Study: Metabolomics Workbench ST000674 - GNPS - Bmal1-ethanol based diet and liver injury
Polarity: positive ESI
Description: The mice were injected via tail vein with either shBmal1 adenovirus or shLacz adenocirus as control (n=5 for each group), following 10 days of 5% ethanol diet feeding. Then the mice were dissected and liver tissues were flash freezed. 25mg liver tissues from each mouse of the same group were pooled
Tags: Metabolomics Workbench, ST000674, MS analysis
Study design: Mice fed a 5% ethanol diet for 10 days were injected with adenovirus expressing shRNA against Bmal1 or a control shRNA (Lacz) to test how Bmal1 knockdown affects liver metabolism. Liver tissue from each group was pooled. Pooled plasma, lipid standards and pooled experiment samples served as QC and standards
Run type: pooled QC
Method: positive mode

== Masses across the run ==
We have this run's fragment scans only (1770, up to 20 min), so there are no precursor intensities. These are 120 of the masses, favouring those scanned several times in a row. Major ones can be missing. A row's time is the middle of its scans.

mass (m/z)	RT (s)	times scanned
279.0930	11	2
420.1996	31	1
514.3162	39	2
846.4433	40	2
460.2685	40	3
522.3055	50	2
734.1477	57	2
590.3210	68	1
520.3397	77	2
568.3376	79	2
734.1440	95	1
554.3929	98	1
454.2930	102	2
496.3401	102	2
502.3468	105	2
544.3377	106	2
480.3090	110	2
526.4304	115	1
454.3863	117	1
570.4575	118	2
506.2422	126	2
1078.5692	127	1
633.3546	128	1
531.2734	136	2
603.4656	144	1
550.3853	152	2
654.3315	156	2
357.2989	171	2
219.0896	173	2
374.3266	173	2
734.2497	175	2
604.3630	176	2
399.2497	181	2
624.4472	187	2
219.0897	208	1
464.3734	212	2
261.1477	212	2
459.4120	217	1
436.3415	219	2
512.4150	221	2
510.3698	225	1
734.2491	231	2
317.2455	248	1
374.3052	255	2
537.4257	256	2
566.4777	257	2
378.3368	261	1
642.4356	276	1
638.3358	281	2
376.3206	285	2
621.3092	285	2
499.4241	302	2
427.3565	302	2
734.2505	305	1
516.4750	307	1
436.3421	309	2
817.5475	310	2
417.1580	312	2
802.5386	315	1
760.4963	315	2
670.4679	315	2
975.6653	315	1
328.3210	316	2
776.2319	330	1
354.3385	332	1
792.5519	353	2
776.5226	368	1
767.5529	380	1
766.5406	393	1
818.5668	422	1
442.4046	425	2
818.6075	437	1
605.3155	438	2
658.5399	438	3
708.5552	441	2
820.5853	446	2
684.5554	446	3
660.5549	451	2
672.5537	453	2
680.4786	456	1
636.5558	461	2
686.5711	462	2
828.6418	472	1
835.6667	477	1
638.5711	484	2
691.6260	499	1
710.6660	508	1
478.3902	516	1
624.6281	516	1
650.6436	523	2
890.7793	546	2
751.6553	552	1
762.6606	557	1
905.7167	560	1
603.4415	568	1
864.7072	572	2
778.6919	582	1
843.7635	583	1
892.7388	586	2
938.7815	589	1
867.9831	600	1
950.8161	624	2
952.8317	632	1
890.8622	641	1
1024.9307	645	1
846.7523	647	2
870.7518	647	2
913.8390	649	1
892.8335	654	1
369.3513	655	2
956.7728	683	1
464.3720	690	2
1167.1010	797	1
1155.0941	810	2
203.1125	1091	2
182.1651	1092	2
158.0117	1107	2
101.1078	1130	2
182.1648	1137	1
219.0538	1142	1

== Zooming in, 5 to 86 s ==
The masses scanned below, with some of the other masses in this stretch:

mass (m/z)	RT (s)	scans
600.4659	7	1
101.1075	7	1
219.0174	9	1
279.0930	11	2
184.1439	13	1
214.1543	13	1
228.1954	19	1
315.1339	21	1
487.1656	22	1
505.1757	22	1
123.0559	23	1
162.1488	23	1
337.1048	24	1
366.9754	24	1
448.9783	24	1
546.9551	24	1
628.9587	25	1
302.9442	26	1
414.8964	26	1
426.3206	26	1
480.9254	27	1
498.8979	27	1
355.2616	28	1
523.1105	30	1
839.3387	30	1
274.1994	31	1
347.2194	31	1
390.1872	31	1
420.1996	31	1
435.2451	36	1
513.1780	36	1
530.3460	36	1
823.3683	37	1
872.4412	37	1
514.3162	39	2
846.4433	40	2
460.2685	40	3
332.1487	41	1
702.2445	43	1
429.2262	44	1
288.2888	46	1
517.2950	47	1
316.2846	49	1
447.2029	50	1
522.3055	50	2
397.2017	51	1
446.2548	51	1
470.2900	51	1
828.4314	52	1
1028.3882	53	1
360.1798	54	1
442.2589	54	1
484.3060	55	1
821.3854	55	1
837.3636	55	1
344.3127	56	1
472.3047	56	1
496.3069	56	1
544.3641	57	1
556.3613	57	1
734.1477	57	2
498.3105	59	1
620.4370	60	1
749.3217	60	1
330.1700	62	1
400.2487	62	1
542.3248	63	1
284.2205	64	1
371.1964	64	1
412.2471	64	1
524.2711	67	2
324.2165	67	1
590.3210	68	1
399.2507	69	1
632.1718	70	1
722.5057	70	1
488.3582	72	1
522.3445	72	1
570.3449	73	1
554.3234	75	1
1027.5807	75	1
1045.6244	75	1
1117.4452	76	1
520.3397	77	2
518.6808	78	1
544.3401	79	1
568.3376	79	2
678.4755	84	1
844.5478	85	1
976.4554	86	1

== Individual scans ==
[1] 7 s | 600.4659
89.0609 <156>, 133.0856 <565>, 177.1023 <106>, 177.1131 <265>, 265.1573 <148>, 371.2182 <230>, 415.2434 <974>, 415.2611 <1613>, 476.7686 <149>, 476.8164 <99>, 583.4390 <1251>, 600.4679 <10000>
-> Ion formula C30H66NO10+; adduct and structure open.

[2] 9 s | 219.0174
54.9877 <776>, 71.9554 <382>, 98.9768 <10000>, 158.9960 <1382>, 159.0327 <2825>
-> Likely metal adduct ion.

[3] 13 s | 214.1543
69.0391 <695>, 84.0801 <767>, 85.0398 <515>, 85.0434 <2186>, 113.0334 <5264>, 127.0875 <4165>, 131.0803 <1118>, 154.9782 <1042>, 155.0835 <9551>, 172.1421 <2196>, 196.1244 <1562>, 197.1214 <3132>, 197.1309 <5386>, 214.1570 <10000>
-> By mass alone: 127.0875 C6H11N2O+, 85.0398 C3H5N2O+, 84.0801 C5H10N+. No confident formula. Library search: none.

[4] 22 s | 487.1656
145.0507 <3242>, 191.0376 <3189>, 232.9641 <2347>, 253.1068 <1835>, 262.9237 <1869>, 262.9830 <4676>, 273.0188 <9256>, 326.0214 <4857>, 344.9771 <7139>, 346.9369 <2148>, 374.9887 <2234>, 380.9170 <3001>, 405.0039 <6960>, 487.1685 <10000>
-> Tentative composition C18H31O15+. Another ion of the same compound would help confirm this.

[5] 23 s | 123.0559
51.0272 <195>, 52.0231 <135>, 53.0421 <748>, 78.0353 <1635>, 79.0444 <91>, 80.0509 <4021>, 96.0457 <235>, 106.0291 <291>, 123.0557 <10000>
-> Tentative composition C6H7N2O+. This scan alone may not settle the call.

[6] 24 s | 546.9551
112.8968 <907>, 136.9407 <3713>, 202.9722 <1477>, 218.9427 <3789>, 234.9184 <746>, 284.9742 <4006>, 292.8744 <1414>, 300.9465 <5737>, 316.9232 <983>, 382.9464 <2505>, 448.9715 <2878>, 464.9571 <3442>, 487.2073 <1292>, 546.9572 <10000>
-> Likely inorganic or metal-containing ion.

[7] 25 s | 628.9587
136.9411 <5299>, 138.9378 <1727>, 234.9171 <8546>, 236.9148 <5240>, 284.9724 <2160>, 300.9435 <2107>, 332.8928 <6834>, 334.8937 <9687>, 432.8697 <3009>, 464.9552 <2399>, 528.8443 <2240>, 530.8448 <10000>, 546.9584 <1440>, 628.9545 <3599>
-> Likely inorganic or metal-containing ion.

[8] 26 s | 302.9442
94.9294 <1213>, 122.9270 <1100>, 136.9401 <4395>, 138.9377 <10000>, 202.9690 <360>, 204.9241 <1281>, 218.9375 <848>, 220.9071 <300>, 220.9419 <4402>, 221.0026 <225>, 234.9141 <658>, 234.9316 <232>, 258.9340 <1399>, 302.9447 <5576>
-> Likely inorganic or metal-containing ion.

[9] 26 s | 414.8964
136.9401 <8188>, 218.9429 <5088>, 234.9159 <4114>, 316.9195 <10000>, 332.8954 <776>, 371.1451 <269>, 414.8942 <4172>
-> Likely inorganic or metal-containing ion.

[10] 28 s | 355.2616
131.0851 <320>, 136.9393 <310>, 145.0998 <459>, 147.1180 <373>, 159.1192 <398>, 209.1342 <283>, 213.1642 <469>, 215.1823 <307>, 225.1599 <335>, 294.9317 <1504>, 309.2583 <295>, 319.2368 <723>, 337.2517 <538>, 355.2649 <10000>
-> Tentative composition C24H35O2+.

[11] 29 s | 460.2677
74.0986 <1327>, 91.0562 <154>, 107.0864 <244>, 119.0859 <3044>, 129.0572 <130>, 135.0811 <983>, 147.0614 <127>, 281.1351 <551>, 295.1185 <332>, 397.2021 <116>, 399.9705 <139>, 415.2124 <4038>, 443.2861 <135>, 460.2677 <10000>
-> Tentative composition C26H38NO6+.
Peaks:
- 107.0864 C8H11+
- 119.0859 C9H11+
- 135.0811 C9H11O+
- 295.1185 C15H19O6+
- 415.2124 C24H31O6+
- 460.2677 C26H38NO6+ (precursor)

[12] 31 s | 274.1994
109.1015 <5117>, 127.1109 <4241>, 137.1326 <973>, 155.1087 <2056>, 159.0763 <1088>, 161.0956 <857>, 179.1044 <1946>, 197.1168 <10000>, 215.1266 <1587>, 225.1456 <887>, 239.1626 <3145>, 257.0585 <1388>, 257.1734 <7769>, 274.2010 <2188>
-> Losses from the precursor: NH3 to 257.1734, H2O + NH3 to 239.1626, C3H9N to 215.1266. Formula candidates: C14H28NO4+, score 0.69. If C14H28NO4+: fragments: 257.1734 C14H25O4+, 215.1266 C11H19O4+, 197.1168 C11H17O3+, 161.0956 C11H13O+, 137.1326 C10H17+, 127.1109 C8H15O+, 109.1015 C8H13+. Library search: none.

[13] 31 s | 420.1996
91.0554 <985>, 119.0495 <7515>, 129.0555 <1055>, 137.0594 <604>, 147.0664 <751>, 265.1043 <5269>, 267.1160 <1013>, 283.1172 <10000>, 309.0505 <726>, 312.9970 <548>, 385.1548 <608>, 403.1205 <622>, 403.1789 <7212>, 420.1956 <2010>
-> By mass alone: 129.0555 C6H9O3+, 91.0554 C7H7+. No confident formula. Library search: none.

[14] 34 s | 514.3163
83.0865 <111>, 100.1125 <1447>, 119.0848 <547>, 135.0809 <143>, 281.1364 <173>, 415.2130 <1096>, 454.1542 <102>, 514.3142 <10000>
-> By mass alone: 100.1125 C6H14N+, 83.0865 C6H11+. Formula candidates: C27H48NO6S+, score 0.28. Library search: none.

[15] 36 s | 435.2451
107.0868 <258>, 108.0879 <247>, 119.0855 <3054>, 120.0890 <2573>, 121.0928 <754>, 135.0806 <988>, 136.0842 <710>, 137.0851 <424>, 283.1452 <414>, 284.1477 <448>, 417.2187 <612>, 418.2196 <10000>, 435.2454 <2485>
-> Losses from the precursor: NH3 to 418.2196. By mass alone: 119.0855 C9H11+. No confident formula. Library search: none.

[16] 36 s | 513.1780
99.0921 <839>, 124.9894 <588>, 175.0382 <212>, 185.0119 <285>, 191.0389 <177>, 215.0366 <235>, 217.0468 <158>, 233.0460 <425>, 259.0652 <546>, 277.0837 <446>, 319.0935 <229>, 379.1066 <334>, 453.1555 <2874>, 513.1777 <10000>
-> Losses from the precursor: C2H4O2 to 453.1555. By mass alone: 99.0921 C5H11N2+. No confident formula. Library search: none.

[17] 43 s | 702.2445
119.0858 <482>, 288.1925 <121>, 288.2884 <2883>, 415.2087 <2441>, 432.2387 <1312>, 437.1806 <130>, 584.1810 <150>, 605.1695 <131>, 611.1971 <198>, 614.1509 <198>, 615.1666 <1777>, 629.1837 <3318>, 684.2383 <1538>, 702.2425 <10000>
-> Losses from the precursor: H2O to 684.2383. By mass alone: 119.0858 C9H11+. No confident formula. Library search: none.

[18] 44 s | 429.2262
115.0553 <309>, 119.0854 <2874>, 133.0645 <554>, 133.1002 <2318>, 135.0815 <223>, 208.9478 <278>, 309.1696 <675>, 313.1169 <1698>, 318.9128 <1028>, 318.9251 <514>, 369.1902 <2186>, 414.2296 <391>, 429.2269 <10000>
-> By mass alone: 135.0815 C9H11O+, 119.0854 C9H11+, 115.0553 C9H7+. No confident formula. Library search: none.

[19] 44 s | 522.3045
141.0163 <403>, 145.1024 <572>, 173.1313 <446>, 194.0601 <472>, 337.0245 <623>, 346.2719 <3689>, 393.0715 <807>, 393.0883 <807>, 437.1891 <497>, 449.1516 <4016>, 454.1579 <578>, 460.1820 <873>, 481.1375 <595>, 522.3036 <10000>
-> Losses from the precursor: C6H8O6 to 346.2719. By mass alone: 145.1024 C11H13+. No confident formula. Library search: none.

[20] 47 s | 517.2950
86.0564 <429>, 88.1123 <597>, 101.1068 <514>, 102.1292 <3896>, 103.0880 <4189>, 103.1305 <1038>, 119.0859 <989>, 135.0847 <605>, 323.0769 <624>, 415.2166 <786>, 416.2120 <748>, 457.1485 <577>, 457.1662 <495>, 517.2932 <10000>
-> By mass alone: 119.0859 C9H11+, 101.1068 C5H13N2+, 88.1123 C5H14N+. No confident formula. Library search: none.

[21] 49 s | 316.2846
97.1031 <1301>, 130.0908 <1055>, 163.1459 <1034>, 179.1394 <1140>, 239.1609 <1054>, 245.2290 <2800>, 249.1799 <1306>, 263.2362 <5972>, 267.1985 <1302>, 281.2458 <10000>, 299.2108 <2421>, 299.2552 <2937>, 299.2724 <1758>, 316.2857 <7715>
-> Tentative composition C18H38NO3+. This scan alone may not settle the call.

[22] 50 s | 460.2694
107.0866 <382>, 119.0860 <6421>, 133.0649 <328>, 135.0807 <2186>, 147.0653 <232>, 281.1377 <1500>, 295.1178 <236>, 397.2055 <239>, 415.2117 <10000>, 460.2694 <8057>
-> Tentative composition C26H38NO6+.
Peaks:
- 119.0860 C9H11+
- 135.0807 C9H11O+
- 281.1377 C15H21O5+
- 415.2117 C24H31O6+
- 460.2694 C26H38NO6+ (precursor)

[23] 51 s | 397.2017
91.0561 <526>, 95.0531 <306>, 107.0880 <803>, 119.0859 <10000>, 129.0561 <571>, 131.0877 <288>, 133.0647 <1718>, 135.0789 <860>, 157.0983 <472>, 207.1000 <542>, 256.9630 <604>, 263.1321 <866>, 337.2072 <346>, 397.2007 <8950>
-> Ion formula C24H29O5+; adduct and structure open. This scan alone may not settle the call.
Peaks:
- 119.0859 C9H11+
- 133.0647 C9H9O+
- 397.2007 C24H29O5+ (precursor)
Ranked candidates for C24H30O6 [M+H-H2O]+:
- Dimethyldibenzylidene sorbitol, Cc1ccc(C2OC3COC(c4ccc(C)c(C)c4)OC3C(C(O)CO)O2)cc1C, p=17%
- Cc1ccc(C)c(C2OC3COC(c4cc(C)ccc4C)OC3C(C(O)CO)O2)c1, p=6%
- other, p=77%

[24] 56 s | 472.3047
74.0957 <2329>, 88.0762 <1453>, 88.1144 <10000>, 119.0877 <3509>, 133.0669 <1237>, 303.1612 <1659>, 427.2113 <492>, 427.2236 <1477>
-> By mass alone: 88.0762 C4H10NO+, 74.0957 C4H12N+. No confident formula. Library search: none.

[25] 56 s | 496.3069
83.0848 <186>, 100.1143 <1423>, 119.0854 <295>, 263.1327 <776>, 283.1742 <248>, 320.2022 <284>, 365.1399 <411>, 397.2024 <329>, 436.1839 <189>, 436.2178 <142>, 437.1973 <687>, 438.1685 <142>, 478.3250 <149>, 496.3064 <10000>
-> By mass alone: 119.0854 C9H11+, 83.0848 C6H11+. No confident formula. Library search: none.

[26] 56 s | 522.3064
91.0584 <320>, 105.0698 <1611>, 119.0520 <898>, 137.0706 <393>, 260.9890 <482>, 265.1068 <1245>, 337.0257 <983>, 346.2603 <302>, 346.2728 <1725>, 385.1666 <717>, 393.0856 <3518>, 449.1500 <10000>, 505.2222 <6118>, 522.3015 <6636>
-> Losses from the precursor: C6H8O6 to 346.2728. By mass alone: 105.0698 C8H9+. No confident formula. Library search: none.

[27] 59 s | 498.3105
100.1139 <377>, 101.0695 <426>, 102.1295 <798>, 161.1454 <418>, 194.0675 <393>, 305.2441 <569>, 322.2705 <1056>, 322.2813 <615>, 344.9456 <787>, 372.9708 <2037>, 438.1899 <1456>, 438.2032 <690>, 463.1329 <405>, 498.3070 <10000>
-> Losses from the precursor: C6H8O6 to 322.2813. No confident formula. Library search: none.

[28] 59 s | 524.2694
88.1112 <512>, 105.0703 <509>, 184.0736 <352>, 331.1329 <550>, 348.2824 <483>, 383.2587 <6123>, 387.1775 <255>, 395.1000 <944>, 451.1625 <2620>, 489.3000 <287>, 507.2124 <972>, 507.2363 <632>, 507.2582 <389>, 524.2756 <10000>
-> By mass alone: 105.0703 C8H9+, 88.1112 C5H14N+. No confident formula. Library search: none.

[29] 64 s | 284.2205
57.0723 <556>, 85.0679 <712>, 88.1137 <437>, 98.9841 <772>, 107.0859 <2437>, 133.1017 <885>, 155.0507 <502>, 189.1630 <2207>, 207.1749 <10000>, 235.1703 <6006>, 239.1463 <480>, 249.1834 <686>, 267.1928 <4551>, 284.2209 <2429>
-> By mass alone: 107.0859 C8H11+. No confident formula. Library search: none.

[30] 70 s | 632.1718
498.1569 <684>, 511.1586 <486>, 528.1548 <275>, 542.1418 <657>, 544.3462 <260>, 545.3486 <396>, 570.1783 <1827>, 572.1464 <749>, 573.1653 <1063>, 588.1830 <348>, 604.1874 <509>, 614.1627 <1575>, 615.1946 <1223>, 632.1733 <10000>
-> Losses from the precursor: H2O to 614.1627, CO2 to 588.1830. No confident formula. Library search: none.

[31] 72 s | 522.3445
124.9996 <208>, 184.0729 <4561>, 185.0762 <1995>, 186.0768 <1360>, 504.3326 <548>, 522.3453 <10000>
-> Tentative composition C26H51NO7P+. What was isolated is the M+2 isotope of that ion.

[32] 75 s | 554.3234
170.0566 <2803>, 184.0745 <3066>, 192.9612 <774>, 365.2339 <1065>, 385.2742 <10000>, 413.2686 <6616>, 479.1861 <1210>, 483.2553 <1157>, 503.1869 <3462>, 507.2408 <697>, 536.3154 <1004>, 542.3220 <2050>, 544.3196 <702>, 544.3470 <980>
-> Tentatively the lipid LPE 24:6 (C29H48NO7P, [M+H]+).
Peaks:
- 170.0566 C8H10O4+•
- 184.0745 C5H15NO4P+
- 536.3154 C29H47NO6P+

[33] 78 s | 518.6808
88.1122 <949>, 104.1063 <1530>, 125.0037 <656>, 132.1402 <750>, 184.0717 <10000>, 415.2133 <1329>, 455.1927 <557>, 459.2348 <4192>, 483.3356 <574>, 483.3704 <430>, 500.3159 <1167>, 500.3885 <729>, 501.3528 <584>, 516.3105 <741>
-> By mass alone: 104.1063 C5H14NO+, 88.1122 C5H14N+. No confident formula. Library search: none.

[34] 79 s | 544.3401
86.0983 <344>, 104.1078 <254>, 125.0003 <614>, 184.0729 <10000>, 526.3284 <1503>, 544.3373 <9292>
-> Lipid: LPC 20:4 (C28H50NO7P, [M+H]+).
Peaks:
- 125.0003 C2H6O4P+
- 184.0729 C5H15NO4P+
- 526.3284 C28H49NO6P+
- 544.3373 C28H51NO7P+ (precursor)

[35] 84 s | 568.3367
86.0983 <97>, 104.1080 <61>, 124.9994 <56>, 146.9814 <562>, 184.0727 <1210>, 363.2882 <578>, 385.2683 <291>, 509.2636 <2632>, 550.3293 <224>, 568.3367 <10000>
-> Likely the lipid LPC 22:6 (C30H50NO7P, [M+H]+). This scan alone may not settle the call.
Peaks:
- 184.0727 C5H15NO4P+
- 363.2882 C23H39O3+
- 509.2636 C27H42O7P+
- 550.3293 C30H49NO6P+
- 568.3367 C30H51NO7P+ (precursor)

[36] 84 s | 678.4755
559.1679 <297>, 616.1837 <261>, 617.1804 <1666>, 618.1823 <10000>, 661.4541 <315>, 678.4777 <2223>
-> Tentative composition C35H68NO11+. Much of the strong signal is not assigned to this ion.

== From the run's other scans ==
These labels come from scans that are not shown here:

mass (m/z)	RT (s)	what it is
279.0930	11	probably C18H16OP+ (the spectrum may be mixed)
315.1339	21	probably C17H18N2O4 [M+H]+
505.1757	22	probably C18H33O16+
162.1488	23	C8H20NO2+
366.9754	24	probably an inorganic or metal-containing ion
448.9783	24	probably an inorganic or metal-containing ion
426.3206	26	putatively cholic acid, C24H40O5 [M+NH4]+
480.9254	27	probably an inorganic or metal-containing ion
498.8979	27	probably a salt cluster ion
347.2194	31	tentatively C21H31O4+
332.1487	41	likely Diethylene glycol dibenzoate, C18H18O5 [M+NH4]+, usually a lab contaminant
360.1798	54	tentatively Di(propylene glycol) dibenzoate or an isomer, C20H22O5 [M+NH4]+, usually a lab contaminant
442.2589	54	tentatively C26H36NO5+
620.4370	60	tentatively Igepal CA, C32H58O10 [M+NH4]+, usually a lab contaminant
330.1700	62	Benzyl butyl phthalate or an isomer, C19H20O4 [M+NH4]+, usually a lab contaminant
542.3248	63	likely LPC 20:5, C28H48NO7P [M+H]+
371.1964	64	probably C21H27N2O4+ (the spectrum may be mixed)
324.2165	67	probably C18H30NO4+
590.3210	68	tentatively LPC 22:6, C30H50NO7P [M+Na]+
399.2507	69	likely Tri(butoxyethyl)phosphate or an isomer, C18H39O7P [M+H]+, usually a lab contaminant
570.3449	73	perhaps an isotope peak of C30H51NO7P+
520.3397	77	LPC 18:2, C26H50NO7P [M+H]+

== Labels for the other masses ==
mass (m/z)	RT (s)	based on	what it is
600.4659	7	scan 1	probably C30H66NO10+
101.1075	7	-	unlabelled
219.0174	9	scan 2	probably a metal adduct ion
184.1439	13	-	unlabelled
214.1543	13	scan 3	unlabelled
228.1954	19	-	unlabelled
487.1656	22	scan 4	tentatively C18H31O15+
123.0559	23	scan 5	tentatively C6H7N2O+
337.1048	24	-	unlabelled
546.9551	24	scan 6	probably an inorganic or metal-containing ion
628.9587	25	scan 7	probably an inorganic or metal-containing ion
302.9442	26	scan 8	probably an inorganic or metal-containing ion
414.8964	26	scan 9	probably an inorganic or metal-containing ion
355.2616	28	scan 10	tentatively C24H35O2+
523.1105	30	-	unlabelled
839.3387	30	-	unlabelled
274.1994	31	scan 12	unlabelled
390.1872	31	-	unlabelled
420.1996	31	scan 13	unlabelled
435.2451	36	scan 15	unlabelled
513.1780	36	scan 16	unlabelled
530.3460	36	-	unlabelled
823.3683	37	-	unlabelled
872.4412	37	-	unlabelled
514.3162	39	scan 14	unlabelled
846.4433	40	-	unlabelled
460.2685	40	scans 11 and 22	tentatively C26H38NO6+
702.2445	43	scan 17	unlabelled
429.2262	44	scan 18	unlabelled
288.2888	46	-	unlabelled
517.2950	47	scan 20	unlabelled
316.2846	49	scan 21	tentatively C18H38NO3+
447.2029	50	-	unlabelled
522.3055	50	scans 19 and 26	unlabelled
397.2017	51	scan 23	probably C24H29O5+
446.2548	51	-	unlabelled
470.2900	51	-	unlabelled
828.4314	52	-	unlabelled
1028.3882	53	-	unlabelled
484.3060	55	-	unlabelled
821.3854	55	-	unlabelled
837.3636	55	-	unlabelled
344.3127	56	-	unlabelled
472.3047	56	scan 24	unlabelled
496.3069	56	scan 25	unlabelled
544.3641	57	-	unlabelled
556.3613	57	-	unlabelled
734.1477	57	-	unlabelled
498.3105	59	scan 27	unlabelled
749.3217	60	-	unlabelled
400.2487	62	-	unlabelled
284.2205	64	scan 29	unlabelled
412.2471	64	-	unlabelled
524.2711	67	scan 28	unlabelled
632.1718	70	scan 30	unlabelled
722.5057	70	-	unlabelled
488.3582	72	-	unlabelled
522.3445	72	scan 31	perhaps an isotope peak of C26H51NO7P+
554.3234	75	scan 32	tentatively LPE 24:6, C29H48NO7P [M+H]+
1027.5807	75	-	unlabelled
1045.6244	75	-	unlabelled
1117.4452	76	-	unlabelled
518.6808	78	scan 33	unlabelled
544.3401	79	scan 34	LPC 20:4, C28H50NO7P [M+H]+
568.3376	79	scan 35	likely LPC 22:6, C30H50NO7P [M+H]+
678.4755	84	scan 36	tentatively C35H68NO11+ (the spectrum may be mixed)
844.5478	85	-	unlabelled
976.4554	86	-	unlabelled